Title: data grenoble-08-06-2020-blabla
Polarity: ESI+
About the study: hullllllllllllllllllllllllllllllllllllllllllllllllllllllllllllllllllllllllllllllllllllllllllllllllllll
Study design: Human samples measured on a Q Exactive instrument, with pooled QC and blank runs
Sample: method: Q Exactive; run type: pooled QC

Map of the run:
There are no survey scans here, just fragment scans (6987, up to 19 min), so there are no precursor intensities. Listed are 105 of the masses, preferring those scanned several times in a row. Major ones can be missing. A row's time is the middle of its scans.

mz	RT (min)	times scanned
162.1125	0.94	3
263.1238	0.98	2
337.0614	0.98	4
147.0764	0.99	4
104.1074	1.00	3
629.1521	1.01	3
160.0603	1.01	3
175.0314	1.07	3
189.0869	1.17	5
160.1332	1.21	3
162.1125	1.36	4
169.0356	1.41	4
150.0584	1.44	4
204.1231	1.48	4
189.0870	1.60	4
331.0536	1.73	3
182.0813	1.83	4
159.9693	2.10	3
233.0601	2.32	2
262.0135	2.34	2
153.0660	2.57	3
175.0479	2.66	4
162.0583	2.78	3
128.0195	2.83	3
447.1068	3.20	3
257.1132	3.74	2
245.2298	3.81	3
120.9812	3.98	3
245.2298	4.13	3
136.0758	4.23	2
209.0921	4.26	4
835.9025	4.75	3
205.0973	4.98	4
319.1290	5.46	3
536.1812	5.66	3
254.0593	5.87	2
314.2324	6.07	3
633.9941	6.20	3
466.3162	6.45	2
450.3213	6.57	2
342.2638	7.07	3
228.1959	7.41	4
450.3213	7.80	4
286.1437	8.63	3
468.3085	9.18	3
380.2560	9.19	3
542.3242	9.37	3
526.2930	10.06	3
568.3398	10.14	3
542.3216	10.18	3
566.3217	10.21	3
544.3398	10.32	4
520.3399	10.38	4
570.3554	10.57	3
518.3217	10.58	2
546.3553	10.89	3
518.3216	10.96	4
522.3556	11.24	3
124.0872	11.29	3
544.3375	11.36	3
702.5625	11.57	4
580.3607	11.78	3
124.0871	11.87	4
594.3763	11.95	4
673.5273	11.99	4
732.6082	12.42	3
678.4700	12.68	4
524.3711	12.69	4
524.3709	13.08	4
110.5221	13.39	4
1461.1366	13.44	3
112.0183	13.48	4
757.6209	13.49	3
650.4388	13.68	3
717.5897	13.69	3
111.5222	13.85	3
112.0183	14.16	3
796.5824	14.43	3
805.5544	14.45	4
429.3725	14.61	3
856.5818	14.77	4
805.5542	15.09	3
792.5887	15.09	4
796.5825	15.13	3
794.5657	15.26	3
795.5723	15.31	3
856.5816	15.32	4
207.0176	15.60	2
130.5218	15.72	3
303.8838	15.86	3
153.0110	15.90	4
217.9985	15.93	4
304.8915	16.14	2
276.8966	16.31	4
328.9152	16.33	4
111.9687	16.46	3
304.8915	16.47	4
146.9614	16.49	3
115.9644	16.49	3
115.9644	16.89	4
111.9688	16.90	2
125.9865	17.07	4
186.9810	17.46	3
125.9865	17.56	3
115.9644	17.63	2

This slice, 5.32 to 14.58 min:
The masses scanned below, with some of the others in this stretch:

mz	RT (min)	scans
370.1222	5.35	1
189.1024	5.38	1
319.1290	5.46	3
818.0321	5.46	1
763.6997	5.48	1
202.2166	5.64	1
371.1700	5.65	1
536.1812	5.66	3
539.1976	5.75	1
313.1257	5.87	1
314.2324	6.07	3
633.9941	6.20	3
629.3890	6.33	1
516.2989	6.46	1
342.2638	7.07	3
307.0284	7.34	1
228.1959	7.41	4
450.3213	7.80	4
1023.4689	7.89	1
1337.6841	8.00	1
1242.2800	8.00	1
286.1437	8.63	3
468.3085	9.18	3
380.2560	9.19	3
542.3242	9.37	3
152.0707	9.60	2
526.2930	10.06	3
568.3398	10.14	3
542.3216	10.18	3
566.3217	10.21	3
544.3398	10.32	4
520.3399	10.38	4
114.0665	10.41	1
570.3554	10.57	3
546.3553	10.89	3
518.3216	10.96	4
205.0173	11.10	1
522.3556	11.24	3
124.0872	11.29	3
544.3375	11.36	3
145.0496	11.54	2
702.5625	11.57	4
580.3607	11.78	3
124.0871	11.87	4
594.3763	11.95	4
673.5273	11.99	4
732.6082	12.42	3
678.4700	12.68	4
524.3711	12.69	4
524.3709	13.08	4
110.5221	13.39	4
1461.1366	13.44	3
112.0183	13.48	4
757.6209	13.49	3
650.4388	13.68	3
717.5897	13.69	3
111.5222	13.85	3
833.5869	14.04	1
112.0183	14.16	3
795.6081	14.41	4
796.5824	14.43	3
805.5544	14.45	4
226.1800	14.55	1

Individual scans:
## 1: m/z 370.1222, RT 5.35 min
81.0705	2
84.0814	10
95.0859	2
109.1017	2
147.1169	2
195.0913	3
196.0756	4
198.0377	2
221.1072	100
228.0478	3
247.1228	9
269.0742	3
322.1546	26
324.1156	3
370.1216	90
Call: C19H20N3O3S+; most likely C19H19N3O3S as [M+H]+. No structure assigned. Estimated probability 0.87. Likely class: Benzothiazepines.
Possible structures for C19H19N3O3S [M+H]+ (probability):
17% O=C(O)CN1CCN(C2=Nc3ccccc3[S+]([O-])c3ccccc32)CC1 (in silico)
83% something else
Peak assignments:
370.1216 = C19H20N3O3S+ (precursor)
221.1072 = C15H13N2+
84.0814 = C5H10N+

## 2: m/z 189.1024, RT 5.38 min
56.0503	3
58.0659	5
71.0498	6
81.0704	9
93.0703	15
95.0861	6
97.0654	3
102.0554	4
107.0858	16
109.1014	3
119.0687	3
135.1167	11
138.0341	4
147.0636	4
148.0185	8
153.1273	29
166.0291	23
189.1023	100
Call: Losses from the precursor: HCl to 153.1273. Fragments with one fitting formula: 109.1014 C8H13+, 107.0858 C8H11+, 97.0654 C6H9O+, 95.0861 C7H11+, 93.0703 C7H9+, 81.0704 C6H9+, 71.0498 C4H7O+.

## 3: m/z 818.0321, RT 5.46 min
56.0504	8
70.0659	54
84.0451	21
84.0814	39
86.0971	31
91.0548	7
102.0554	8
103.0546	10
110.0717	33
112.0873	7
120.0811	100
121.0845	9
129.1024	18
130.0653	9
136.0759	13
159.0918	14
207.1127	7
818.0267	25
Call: Fragments with one fitting formula: 159.0918 C10H11N2+, 136.0759 C8H10NO+, 130.0653 C9H8N+, 129.1024 C6H13N2O+, 120.0811 C8H10N+, 112.0873 C5H10N3+, 110.0717 C5H8N3+, 103.0546 C8H7+, 102.0554 C4H8NO2+, 91.0548 C7H7+, 86.0971 C5H12N+, 84.0814 C5H10N+, 84.0451 C4H6NO+. Often a marker: 120.0811 (phenylalanine immonium), 110.0717 (histidine immonium), 86.0971 (leucine or isoleucine immonium); isomers are possible.

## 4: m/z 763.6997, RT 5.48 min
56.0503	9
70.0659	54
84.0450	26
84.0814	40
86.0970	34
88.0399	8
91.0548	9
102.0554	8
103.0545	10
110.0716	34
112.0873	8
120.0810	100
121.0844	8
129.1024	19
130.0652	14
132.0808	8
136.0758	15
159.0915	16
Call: Fragments with one fitting formula: 136.0758 C8H10NO+, 132.0808 C9H10N+, 130.0652 C9H8N+, 129.1024 C6H13N2O+, 120.0810 C8H10N+, 112.0873 C5H10N3+, 110.0716 C5H8N3+, 103.0545 C8H7+, 102.0554 C4H8NO2+, 91.0548 C7H7+, 88.0399 C3H6NO2+, 86.0970 C5H12N+, 84.0814 C5H10N+, 84.0450 C4H6NO+, 70.0659 C4H8N+. Often a marker: 120.0810 (phenylalanine immonium), 110.0716 (histidine immonium), 86.0970 (leucine or isoleucine immonium); isomers are possible.

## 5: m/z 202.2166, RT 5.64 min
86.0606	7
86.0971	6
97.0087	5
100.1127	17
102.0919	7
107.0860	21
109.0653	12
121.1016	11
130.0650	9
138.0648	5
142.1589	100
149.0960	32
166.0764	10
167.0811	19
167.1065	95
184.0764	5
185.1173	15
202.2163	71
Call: C12H28NO+; most likely C12H27NO as [M+H]+. No structure assigned.

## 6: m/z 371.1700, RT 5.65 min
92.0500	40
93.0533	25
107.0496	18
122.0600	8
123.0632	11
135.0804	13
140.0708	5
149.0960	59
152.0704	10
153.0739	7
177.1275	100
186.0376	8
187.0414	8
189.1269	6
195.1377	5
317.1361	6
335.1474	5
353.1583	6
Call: C18H27O8+; most likely C18H26O8 as [M+H]+. No structure assigned. Estimated probability 0.88.
Peak assignments:
195.1377 = C12H19O2+
177.1275 = C12H17O+
149.0960 = C10H13O+
135.0804 = C9H11O+
107.0496 = C7H7O+

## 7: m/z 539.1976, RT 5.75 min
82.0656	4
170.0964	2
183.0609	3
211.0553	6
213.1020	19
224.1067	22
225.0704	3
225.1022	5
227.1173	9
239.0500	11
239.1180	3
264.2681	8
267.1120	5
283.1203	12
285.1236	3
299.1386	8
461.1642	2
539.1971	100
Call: Fragments with one fitting formula: 82.0656 C5H8N+.

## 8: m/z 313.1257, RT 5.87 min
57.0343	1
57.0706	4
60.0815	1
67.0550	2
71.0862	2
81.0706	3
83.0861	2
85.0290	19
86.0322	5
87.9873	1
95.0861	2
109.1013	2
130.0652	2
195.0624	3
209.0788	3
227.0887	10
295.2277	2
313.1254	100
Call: C13H22NaO7+; most likely C13H22O7 as [M+Na]+. No structure assigned. Estimated probability 0.82.
Peak assignments:
313.1254 = C13H22NaO7+ (precursor)
209.0788 = C9H14NaO4+
109.1013 = C8H13+
95.0861 = C7H11+
85.0290 = C4H5O2+
83.0861 = C6H11+
81.0706 = C6H9+
71.0862 = C5H11+
67.0550 = C5H7+
57.0706 = C4H9+
57.0343 = C3H5O+

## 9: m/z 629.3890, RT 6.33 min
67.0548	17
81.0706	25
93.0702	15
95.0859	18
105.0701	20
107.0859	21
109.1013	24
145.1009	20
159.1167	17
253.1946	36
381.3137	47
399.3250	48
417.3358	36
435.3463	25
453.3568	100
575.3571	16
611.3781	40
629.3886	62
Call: C33H57O11+; most likely C33H56O11 as [M+H]+. No structure assigned.

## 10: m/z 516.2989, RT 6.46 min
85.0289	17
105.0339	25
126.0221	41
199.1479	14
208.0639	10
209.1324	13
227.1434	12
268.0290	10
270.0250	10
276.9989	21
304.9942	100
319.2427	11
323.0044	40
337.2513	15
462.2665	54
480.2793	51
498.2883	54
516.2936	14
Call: The ion is C26H46NO7S+. Estimated probability 0.99.
Peak assignments:
480.2793 = C26H42NO5S+ (2 H2O lost)
319.2427 = C24H31+
268.0290 = C11H10NO5S+
227.1434 = C16H19O+
209.1324 = C16H17+
208.0639 = C7H14NO4S+
199.1479 = C15H19+
126.0221 = C2H8NO3S+
105.0339 = C7H5O+
85.0289 = C4H5O2+

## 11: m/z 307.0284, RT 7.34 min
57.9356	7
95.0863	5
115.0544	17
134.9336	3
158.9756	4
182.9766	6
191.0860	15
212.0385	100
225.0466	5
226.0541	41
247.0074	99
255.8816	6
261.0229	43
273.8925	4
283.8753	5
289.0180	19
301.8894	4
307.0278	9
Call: C16H13Cl2O2+; most likely C16H12Cl2O2 as [M+H]+. No structure assigned.

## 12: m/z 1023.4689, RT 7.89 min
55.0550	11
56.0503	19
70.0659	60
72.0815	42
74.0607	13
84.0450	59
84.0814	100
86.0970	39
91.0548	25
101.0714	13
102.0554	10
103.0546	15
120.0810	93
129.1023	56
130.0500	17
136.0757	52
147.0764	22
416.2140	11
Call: Fragments with one fitting formula: 147.0764 C5H11N2O3+, 136.0757 C8H10NO+, 130.0500 C5H8NO3+, 129.1023 C6H13N2O+, 120.0810 C8H10N+, 103.0546 C8H7+, 102.0554 C4H8NO2+, 101.0714 C4H9N2O+, 91.0548 C7H7+, 86.0970 C5H12N+, 84.0814 C5H10N+, 84.0450 C4H6NO+, 74.0607 C3H8NO+, 72.0815 C4H10N+, 70.0659 C4H8N+. Often a marker: 136.0757 (tyrosine immonium), 120.0810 (phenylalanine immonium), 91.0548 (benzyl or tropylium); isomers are possible.

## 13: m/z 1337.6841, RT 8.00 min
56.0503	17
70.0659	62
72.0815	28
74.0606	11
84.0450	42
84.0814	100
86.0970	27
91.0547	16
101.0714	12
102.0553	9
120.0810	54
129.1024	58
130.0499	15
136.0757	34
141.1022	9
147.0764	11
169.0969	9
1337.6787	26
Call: Fragments with one fitting formula: 136.0757 C8H10NO+, 130.0499 C5H8NO3+, 129.1024 C6H13N2O+, 120.0810 C8H10N+, 102.0553 C4H8NO2+, 101.0714 C4H9N2O+, 91.0547 C7H7+, 86.0970 C5H12N+, 84.0814 C5H10N+, 84.0450 C4H6NO+, 74.0606 C3H8NO+, 72.0815 C4H10N+, 70.0659 C4H8N+. Often a marker: 136.0757 (tyrosine immonium), 120.0810 (phenylalanine immonium), 91.0547 (benzyl or tropylium); isomers are possible.

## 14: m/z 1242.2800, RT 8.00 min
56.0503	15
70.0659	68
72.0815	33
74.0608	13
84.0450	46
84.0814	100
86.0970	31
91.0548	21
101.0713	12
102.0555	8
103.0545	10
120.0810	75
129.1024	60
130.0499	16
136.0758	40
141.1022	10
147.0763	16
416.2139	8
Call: Fragments with one fitting formula: 136.0758 C8H10NO+, 130.0499 C5H8NO3+, 129.1024 C6H13N2O+, 120.0810 C8H10N+, 103.0545 C8H7+, 102.0555 C4H8NO2+, 101.0713 C4H9N2O+, 91.0548 C7H7+, 86.0970 C5H12N+, 84.0814 C5H10N+, 84.0450 C4H6NO+, 74.0608 C3H8NO+, 72.0815 C4H10N+, 70.0659 C4H8N+. Often a marker: 136.0758 (tyrosine immonium), 120.0810 (phenylalanine immonium), 91.0548 (benzyl or tropylium); isomers are possible.

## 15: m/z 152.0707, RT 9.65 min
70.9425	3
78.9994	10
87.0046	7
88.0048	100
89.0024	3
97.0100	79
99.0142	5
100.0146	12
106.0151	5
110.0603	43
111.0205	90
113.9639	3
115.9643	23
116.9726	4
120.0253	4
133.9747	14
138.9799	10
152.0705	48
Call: The ion is C8H10NO2+. Some main peaks are unassigned, so the spectrum may be mixed.

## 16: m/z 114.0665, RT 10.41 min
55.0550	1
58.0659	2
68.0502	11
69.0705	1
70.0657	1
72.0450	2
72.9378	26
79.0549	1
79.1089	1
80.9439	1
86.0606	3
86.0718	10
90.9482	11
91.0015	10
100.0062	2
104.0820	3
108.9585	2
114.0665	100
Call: Best ion formula, uncertain: C4H8N3O+. This spectrum alone may not be enough to confirm it.

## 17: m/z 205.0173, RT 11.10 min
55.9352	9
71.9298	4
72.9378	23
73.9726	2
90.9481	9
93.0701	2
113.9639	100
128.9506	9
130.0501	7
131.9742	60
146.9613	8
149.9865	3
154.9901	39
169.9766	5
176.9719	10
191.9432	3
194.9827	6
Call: Reads as inorganic or metal-containing ion. Estimated probability 0.80.

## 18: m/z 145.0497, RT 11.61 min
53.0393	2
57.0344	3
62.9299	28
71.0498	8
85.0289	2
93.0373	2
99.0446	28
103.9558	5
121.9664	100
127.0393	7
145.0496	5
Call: The ion is C6H9O4+. Some main peaks are unassigned, so the spectrum may be mixed.

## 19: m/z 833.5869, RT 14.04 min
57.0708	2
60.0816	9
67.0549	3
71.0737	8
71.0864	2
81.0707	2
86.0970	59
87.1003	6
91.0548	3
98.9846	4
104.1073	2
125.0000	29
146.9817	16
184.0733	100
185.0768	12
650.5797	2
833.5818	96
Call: Probably PC 40:7, C48H82NO8P, as [M+H]+. What was isolated is the M+1 isotope of that ion. Estimated probability 0.84.

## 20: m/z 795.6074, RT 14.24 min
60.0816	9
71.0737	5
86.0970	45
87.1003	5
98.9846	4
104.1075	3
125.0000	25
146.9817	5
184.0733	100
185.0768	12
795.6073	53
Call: Probably PC O-38:5, C46H84NO7P, as [M+H]+. What was isolated is the M+1 isotope of that ion. Estimated probability 0.77.

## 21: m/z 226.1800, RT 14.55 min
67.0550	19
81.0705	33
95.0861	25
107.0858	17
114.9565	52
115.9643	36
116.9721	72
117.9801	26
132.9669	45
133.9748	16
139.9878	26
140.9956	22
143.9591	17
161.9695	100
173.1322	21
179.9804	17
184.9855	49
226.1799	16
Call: Best ion formula, uncertain: C13H24NO2+. A better scan would help confirm this. Some main peaks are unassigned, so the spectrum may be mixed.

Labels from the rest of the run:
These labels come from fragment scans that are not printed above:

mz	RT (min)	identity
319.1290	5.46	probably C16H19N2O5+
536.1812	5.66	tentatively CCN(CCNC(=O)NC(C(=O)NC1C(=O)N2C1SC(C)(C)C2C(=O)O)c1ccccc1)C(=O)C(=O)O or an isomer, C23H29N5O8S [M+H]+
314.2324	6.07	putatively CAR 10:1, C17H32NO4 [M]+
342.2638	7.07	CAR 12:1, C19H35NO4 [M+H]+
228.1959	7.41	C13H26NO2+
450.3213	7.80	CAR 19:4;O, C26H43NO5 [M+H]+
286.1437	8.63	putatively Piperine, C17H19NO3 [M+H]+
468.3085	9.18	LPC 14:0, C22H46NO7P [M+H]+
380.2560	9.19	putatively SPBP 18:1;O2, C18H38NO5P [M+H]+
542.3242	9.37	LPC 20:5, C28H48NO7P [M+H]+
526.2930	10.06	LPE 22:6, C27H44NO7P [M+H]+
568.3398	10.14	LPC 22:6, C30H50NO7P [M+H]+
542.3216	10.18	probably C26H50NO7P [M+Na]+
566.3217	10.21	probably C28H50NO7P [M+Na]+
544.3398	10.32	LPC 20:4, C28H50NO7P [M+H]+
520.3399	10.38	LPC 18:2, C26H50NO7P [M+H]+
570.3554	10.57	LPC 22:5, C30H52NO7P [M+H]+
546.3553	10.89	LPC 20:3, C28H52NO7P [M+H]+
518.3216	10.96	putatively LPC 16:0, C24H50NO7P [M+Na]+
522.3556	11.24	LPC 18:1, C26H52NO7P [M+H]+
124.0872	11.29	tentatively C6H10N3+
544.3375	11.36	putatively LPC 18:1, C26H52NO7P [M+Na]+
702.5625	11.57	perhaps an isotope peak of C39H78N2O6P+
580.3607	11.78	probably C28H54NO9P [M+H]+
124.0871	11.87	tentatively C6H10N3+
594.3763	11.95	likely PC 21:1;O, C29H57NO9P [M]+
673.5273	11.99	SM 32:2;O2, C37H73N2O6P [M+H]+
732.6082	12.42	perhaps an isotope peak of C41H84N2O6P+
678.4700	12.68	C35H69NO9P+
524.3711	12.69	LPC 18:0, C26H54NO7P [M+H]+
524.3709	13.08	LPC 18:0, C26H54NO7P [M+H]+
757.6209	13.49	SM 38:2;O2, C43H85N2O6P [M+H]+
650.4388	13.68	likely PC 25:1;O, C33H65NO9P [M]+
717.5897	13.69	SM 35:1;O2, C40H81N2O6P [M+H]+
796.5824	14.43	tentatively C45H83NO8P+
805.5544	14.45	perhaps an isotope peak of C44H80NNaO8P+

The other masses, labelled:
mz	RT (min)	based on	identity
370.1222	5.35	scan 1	probably C19H19N3O3S [M+H]+
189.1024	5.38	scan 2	unlabelled
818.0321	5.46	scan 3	unlabelled
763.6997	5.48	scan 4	unlabelled
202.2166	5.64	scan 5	probably C12H27NO [M+H]+
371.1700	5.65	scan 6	probably C18H26O8 [M+H]+
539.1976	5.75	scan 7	unlabelled
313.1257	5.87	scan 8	probably C13H22O7 [M+Na]+
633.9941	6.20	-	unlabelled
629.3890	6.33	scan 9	probably C33H56O11 [M+H]+
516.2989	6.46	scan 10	C26H46NO7S+
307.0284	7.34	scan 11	probably C16H12Cl2O2 [M+H]+
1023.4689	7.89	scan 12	unlabelled
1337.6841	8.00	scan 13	unlabelled
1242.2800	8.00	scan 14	unlabelled
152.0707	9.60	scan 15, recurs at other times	probably C8H10NO2+ (the spectrum may be mixed) (perhaps background, or a peak's tail)
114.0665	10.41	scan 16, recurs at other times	tentatively C4H8N3O+ (perhaps background, or a peak's tail)
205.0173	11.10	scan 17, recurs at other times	probably an inorganic or metal-containing ion (perhaps background, or a peak's tail)
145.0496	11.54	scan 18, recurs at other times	probably C6H9O4+ (the spectrum may be mixed) (perhaps background, or a peak's tail)
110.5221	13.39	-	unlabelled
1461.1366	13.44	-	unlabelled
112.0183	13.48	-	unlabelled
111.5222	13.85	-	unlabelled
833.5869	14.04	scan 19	perhaps an isotope peak of C48H83NO8P+
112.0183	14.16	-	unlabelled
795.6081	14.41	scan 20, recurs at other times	perhaps an isotope peak of C46H85NO7P+ (perhaps background, or a peak's tail)
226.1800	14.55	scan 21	tentatively C13H24NO2+ (the spectrum may be mixed)